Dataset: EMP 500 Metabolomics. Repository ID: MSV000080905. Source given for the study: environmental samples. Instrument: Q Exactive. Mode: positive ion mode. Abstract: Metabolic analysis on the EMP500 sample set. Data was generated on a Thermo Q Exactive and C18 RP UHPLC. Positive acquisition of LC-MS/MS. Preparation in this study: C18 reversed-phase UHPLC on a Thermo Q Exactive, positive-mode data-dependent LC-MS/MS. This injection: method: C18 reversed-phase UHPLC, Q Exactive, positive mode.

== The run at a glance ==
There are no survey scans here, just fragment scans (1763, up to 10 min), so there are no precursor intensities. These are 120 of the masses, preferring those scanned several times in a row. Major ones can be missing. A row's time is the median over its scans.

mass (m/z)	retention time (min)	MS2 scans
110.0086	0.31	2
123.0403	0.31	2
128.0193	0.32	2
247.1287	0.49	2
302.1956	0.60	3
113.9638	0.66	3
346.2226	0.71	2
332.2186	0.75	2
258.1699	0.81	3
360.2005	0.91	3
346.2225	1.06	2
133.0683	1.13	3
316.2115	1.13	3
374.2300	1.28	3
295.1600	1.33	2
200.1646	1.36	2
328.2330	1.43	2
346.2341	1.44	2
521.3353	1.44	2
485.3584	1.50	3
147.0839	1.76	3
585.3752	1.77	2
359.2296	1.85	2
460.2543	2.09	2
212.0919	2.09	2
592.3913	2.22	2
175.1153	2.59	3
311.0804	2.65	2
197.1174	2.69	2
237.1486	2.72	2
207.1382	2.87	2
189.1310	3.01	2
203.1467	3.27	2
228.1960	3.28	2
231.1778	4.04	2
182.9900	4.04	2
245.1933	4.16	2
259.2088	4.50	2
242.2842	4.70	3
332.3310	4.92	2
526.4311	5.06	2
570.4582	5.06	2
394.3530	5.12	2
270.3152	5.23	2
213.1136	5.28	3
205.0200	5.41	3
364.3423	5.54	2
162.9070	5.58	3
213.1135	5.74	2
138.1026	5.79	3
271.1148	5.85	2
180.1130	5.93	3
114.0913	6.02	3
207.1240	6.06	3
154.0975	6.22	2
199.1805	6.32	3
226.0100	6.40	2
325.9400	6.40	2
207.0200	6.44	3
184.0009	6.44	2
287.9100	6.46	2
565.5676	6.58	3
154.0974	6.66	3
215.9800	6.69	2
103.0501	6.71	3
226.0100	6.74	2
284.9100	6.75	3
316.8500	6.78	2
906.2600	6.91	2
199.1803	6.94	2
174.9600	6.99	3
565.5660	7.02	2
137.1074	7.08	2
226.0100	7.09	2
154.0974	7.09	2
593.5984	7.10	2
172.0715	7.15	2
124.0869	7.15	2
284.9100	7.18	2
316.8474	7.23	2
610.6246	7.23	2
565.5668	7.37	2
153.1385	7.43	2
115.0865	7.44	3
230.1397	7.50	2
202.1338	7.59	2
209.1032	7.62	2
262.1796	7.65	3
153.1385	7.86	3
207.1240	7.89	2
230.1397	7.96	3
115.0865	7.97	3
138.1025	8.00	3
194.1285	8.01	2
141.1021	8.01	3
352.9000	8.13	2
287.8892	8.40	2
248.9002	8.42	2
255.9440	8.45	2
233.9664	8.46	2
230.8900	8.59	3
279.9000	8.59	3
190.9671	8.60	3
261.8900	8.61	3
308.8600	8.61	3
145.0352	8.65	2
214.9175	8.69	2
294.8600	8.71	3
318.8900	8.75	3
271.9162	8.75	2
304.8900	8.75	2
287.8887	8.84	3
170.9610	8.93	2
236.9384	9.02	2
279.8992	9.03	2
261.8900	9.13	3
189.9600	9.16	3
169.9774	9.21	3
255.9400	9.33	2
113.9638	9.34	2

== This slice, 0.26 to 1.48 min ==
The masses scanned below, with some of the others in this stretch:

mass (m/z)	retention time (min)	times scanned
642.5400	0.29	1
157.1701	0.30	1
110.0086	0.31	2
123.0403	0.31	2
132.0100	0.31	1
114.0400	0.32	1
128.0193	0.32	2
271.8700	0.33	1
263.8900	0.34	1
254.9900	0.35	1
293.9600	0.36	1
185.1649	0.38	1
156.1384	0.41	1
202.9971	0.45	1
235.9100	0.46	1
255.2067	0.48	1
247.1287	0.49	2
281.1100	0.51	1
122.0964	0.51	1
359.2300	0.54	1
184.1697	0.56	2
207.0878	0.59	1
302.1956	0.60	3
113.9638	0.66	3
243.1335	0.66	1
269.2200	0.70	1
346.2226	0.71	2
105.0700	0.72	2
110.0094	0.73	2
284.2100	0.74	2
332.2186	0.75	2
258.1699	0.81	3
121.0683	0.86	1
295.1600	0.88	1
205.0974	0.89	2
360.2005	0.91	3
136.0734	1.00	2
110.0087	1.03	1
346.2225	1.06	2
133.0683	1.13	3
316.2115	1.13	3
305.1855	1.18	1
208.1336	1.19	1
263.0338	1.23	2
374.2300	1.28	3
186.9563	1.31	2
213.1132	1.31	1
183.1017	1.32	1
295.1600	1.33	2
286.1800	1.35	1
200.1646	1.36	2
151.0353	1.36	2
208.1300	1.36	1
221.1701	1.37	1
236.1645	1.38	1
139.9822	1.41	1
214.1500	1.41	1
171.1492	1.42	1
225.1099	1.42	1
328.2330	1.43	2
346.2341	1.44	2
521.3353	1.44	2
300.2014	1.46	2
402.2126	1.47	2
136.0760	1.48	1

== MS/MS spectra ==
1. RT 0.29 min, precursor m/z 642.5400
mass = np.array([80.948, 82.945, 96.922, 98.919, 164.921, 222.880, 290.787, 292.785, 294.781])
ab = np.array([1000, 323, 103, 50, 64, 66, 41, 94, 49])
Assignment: Likely inorganic or metal-containing ion. Confidence 0.65.

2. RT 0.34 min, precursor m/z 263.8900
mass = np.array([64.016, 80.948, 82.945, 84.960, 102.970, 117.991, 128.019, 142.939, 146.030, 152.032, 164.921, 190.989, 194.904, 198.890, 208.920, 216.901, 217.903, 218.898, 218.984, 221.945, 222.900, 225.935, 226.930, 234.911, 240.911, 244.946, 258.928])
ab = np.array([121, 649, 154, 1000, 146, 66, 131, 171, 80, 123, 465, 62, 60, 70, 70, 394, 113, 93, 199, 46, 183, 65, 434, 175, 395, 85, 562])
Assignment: Likely inorganic or metal-containing ion. Confidence 0.80.

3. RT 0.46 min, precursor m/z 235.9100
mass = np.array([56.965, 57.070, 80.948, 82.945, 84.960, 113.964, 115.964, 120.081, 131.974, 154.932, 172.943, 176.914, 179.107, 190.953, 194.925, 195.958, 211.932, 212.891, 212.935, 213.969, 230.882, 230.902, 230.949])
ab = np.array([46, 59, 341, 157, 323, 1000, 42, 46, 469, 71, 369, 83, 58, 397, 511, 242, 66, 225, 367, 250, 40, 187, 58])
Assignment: Likely inorganic or metal-containing ion. Confidence 0.65.

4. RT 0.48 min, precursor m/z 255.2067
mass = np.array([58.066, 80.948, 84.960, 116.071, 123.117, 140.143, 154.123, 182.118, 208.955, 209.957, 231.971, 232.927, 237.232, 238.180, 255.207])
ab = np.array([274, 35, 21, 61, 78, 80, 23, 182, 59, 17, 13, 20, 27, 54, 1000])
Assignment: The ion is C14H27N2O2+. Confidence 0.99.
Peaks:
- 58.066 = C3H8N+
- 116.071 = C5H10NO2+
- 123.117 = C9H15+
- 140.143 = C9H18N+
- 154.123 = C9H16NO+
- 182.118 = C10H16NO2+
- 238.180 = C14H24NO2+
- 255.207 = precursor

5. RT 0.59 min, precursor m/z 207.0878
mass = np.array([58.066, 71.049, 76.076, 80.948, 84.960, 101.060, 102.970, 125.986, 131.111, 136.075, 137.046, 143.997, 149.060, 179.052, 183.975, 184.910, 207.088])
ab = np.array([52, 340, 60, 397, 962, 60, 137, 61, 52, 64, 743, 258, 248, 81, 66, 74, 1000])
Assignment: C9H11N4O2+; most likely C9H10N4O2 as [M+H]+. No structure assigned.

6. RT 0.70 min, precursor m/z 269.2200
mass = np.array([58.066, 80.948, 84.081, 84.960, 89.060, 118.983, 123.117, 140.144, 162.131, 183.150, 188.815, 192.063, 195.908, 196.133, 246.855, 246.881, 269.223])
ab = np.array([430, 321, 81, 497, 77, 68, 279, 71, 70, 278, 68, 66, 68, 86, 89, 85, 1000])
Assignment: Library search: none. No confident formula. Low-mass fragments fit 89.060 C4H9O2+, 58.066 C3H8N+. Often a marker: 89.060 (polyethylene glycol unit); isomers are possible.

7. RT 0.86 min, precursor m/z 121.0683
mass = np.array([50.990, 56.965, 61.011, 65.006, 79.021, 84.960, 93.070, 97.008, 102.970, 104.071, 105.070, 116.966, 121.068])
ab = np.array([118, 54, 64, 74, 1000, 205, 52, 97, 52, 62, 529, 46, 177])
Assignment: C5H13OS+; most likely C5H12OS as [M+H]+. No structure assigned. Confidence 0.93.
Peaks:
- 50.990 = H3OS+
- 61.011 = C2H5S+
- 65.006 = CH5OS+
- 79.021 = C2H7OS+
- 121.068 = precursor

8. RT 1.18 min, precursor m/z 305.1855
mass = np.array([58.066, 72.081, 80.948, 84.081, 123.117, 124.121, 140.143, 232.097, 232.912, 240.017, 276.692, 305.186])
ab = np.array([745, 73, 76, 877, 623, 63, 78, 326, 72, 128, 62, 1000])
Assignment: C17H25N2O3+; most likely C17H24N2O3 as [M+H]+. No structure assigned. Confidence 0.92.
Peaks:
- 58.066 = C3H8N+
- 72.081 = C4H10N+
- 84.081 = C5H10N+
- 123.117 = C9H15+
- 140.143 = C9H18N+
- 232.097 = C13H14NO3+
- 305.186 = precursor
Chance of each structure for C17H24N2O3 [M+H]+:
- CC1(C)CC(NC(=O)c2ccccc2C(=O)O)CC(C)(C)N1 0.07
- CC1(C)CC(NC(=O)c2ccc3c(c2)OCO3)CC(C)(C)N1 0.04
- not listed 0.89

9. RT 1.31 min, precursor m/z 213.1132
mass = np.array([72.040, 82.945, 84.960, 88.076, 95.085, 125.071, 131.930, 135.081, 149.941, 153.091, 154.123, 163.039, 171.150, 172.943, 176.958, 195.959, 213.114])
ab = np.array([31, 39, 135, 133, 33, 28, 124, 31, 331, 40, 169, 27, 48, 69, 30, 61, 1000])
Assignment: Best ion formula, uncertain: C11H17O4+. A better scan would help confirm this.

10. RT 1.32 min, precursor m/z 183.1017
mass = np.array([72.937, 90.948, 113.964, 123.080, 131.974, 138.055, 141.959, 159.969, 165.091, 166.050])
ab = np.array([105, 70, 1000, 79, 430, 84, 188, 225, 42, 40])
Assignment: Likely inorganic or metal-containing ion. Confidence 0.80.

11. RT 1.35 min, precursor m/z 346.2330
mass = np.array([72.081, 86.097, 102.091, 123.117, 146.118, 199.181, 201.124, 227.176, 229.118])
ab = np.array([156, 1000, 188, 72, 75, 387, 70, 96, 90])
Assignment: C16H32N3O5+; most likely C16H31N3O5 as [M+H]+. No structure assigned. Confidence 0.87. Likely class: Polypeptides. A better scan would help confirm this.
Peaks:
- 72.081 = C4H10N+
- 86.097 = C5H12N+
- 102.091 = C5H12NO+
- 123.117 = C9H15+
- 146.118 = C7H16NO2+
- 199.181 = C11H23N2O+
- 201.124 = C9H17N2O3+
- 227.176 = C12H23N2O2+
- 229.118 = C10H17N2O4+

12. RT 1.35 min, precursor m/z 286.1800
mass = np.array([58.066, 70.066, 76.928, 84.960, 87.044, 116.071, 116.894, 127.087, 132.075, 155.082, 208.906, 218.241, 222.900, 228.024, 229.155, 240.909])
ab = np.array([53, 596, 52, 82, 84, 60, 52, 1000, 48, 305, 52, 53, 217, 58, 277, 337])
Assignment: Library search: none. No confident formula. Low-mass fragments fit 116.071 C5H10NO2+, 87.044 C4H7O2+, 70.066 C4H8N+, 58.066 C3H8N+. Often a marker: 70.066 (proline immonium); isomers are possible.

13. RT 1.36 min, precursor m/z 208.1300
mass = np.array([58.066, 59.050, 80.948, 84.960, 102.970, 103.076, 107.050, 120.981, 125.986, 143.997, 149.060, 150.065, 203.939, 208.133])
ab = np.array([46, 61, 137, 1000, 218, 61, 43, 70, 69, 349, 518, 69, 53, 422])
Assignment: Best ion formula, uncertain: C10H19NNaO2+. This ion alone may not settle the call. Some main peaks are unassigned, so the spectrum may be mixed.

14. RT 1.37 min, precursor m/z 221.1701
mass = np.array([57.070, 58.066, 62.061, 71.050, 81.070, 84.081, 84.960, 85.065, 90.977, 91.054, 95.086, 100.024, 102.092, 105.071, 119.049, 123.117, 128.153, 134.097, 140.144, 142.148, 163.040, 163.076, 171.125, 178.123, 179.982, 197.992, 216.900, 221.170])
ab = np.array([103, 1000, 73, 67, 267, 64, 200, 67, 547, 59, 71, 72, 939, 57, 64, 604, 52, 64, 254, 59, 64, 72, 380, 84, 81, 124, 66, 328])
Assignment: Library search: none. No confident formula. Low-mass fragments fit 102.092 C5H12NO+, 62.061 C2H8NO+, 58.066 C3H8N+, 57.070 C4H9+.

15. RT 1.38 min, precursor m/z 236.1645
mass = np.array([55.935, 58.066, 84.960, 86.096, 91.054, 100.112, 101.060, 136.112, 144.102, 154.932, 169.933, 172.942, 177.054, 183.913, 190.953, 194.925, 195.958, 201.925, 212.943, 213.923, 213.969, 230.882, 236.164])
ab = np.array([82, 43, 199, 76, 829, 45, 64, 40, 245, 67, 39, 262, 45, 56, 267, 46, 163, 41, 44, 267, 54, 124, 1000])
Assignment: Best ion formula, uncertain: C14H22NO2+. This spectrum alone may not be enough to confirm it.

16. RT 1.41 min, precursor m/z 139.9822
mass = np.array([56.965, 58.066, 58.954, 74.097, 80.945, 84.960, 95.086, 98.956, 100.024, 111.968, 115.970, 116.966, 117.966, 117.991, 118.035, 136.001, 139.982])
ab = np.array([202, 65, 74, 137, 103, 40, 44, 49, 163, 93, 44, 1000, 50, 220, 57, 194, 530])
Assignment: Likely inorganic or metal-containing ion. A better scan would help confirm this. Confidence 0.78.

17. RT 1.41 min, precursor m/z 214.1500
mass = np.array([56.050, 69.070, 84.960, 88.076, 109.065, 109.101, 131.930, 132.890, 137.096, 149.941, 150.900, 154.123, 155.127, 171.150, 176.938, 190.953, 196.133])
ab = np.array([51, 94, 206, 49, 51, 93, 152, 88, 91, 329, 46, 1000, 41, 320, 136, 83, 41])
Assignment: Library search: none. No confident formula.

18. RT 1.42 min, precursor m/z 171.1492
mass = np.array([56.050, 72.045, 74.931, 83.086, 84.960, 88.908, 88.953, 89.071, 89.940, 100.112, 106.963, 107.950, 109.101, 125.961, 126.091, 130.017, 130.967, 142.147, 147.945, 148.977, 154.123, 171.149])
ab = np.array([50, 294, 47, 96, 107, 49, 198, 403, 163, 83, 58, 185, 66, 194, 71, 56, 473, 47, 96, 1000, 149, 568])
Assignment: Best ion formula, uncertain: C9H19N2O+. Some main peaks are unassigned, so the spectrum may be mixed.

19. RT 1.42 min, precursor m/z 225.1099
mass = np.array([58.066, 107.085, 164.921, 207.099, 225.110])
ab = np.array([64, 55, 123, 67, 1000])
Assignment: Best ion formula, uncertain: C10H18NaO4+.

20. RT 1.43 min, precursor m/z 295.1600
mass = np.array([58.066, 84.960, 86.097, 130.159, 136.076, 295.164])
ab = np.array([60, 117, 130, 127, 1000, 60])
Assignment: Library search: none. Ranked ion formulas (unconfirmed): C10H23N4O6+, score 0.10. Low-mass fragments fit 86.097 C5H12N+, 58.066 C3H8N+.

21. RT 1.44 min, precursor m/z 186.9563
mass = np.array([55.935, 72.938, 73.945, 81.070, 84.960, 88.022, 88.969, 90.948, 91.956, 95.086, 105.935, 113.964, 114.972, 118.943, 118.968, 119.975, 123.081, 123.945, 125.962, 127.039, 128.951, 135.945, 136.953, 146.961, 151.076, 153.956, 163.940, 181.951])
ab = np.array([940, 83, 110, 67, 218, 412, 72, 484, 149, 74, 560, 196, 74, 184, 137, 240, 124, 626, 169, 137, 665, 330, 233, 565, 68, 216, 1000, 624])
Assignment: Likely inorganic or metal-containing ion. Confidence 0.80.

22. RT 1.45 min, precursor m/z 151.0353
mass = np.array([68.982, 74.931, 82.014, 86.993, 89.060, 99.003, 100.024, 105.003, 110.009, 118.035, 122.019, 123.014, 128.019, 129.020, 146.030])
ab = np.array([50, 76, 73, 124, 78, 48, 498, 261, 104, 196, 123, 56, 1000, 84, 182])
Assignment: Likely magnesium adduct ion: MgC5H7N2O2+. Confidence 0.79.

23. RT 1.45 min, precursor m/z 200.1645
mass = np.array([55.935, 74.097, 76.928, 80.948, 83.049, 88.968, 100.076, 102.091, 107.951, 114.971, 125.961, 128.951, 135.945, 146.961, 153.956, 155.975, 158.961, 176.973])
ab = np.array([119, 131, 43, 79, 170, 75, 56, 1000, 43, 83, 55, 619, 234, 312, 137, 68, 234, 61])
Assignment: The ion is C11H22NO2+. Some main peaks are unassigned, so the spectrum may be mixed.

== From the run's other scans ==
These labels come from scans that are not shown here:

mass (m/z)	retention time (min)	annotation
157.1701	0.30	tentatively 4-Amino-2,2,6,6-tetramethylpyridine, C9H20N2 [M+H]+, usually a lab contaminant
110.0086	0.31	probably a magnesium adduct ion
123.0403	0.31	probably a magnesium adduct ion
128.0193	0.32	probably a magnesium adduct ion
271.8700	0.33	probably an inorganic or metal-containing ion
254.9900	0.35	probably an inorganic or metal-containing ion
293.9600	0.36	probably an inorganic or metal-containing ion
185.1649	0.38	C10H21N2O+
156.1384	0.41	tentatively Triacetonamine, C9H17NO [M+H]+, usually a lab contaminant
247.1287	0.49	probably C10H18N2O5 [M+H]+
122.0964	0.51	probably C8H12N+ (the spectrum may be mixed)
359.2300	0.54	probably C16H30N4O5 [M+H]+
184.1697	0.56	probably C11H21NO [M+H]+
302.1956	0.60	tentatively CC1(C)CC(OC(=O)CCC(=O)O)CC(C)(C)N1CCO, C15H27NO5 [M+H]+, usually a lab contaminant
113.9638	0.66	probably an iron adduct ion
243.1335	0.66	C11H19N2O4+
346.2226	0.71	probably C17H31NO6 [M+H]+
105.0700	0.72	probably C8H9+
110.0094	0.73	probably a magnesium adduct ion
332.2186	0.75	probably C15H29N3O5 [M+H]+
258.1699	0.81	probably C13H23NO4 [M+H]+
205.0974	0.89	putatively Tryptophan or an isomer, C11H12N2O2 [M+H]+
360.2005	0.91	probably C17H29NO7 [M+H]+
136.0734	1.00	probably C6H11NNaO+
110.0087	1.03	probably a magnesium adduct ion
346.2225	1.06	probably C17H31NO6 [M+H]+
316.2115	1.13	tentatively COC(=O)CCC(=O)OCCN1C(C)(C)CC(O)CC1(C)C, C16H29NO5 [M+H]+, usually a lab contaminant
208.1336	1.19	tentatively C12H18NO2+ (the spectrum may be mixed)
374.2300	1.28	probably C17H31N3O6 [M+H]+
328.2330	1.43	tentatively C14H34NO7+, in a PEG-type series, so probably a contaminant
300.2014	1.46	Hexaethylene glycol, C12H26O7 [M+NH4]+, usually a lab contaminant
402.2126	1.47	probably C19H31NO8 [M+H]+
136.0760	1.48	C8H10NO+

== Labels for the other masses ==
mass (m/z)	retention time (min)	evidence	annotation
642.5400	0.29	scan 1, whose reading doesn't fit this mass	unknown
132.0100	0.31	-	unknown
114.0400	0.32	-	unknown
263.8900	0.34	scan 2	probably an inorganic or metal-containing ion
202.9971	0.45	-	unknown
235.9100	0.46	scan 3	probably an inorganic or metal-containing ion
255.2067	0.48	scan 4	C14H27N2O2+
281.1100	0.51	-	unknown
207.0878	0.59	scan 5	probably C9H10N4O2 [M+H]+
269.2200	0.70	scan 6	unknown
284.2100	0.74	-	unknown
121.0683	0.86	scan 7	probably C5H12OS [M+H]+
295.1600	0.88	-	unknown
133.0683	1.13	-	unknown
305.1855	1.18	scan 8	probably C17H24N2O3 [M+H]+
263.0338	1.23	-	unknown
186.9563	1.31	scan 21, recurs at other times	probably an inorganic or metal-containing ion (perhaps background, or a peak's tail)
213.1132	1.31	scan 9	tentatively C11H17O4+
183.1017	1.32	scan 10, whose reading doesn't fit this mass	unknown
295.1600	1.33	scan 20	unknown
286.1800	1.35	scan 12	unknown
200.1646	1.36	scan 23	probably C11H22NO2+ (the spectrum may be mixed)
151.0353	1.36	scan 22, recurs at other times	probably a magnesium adduct ion (perhaps background, or a peak's tail)
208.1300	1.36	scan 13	tentatively C10H19NNaO2+ (the spectrum may be mixed)
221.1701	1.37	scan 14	unknown
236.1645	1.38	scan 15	tentatively C14H22NO2+
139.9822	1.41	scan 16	probably an inorganic or metal-containing ion
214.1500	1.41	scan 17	unknown
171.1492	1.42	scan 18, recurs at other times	tentatively C9H19N2O+ (the spectrum may be mixed) (perhaps background, or a peak's tail)
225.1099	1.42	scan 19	tentatively C10H18NaO4+
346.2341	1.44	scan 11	probably C16H31N3O5 [M+H]+
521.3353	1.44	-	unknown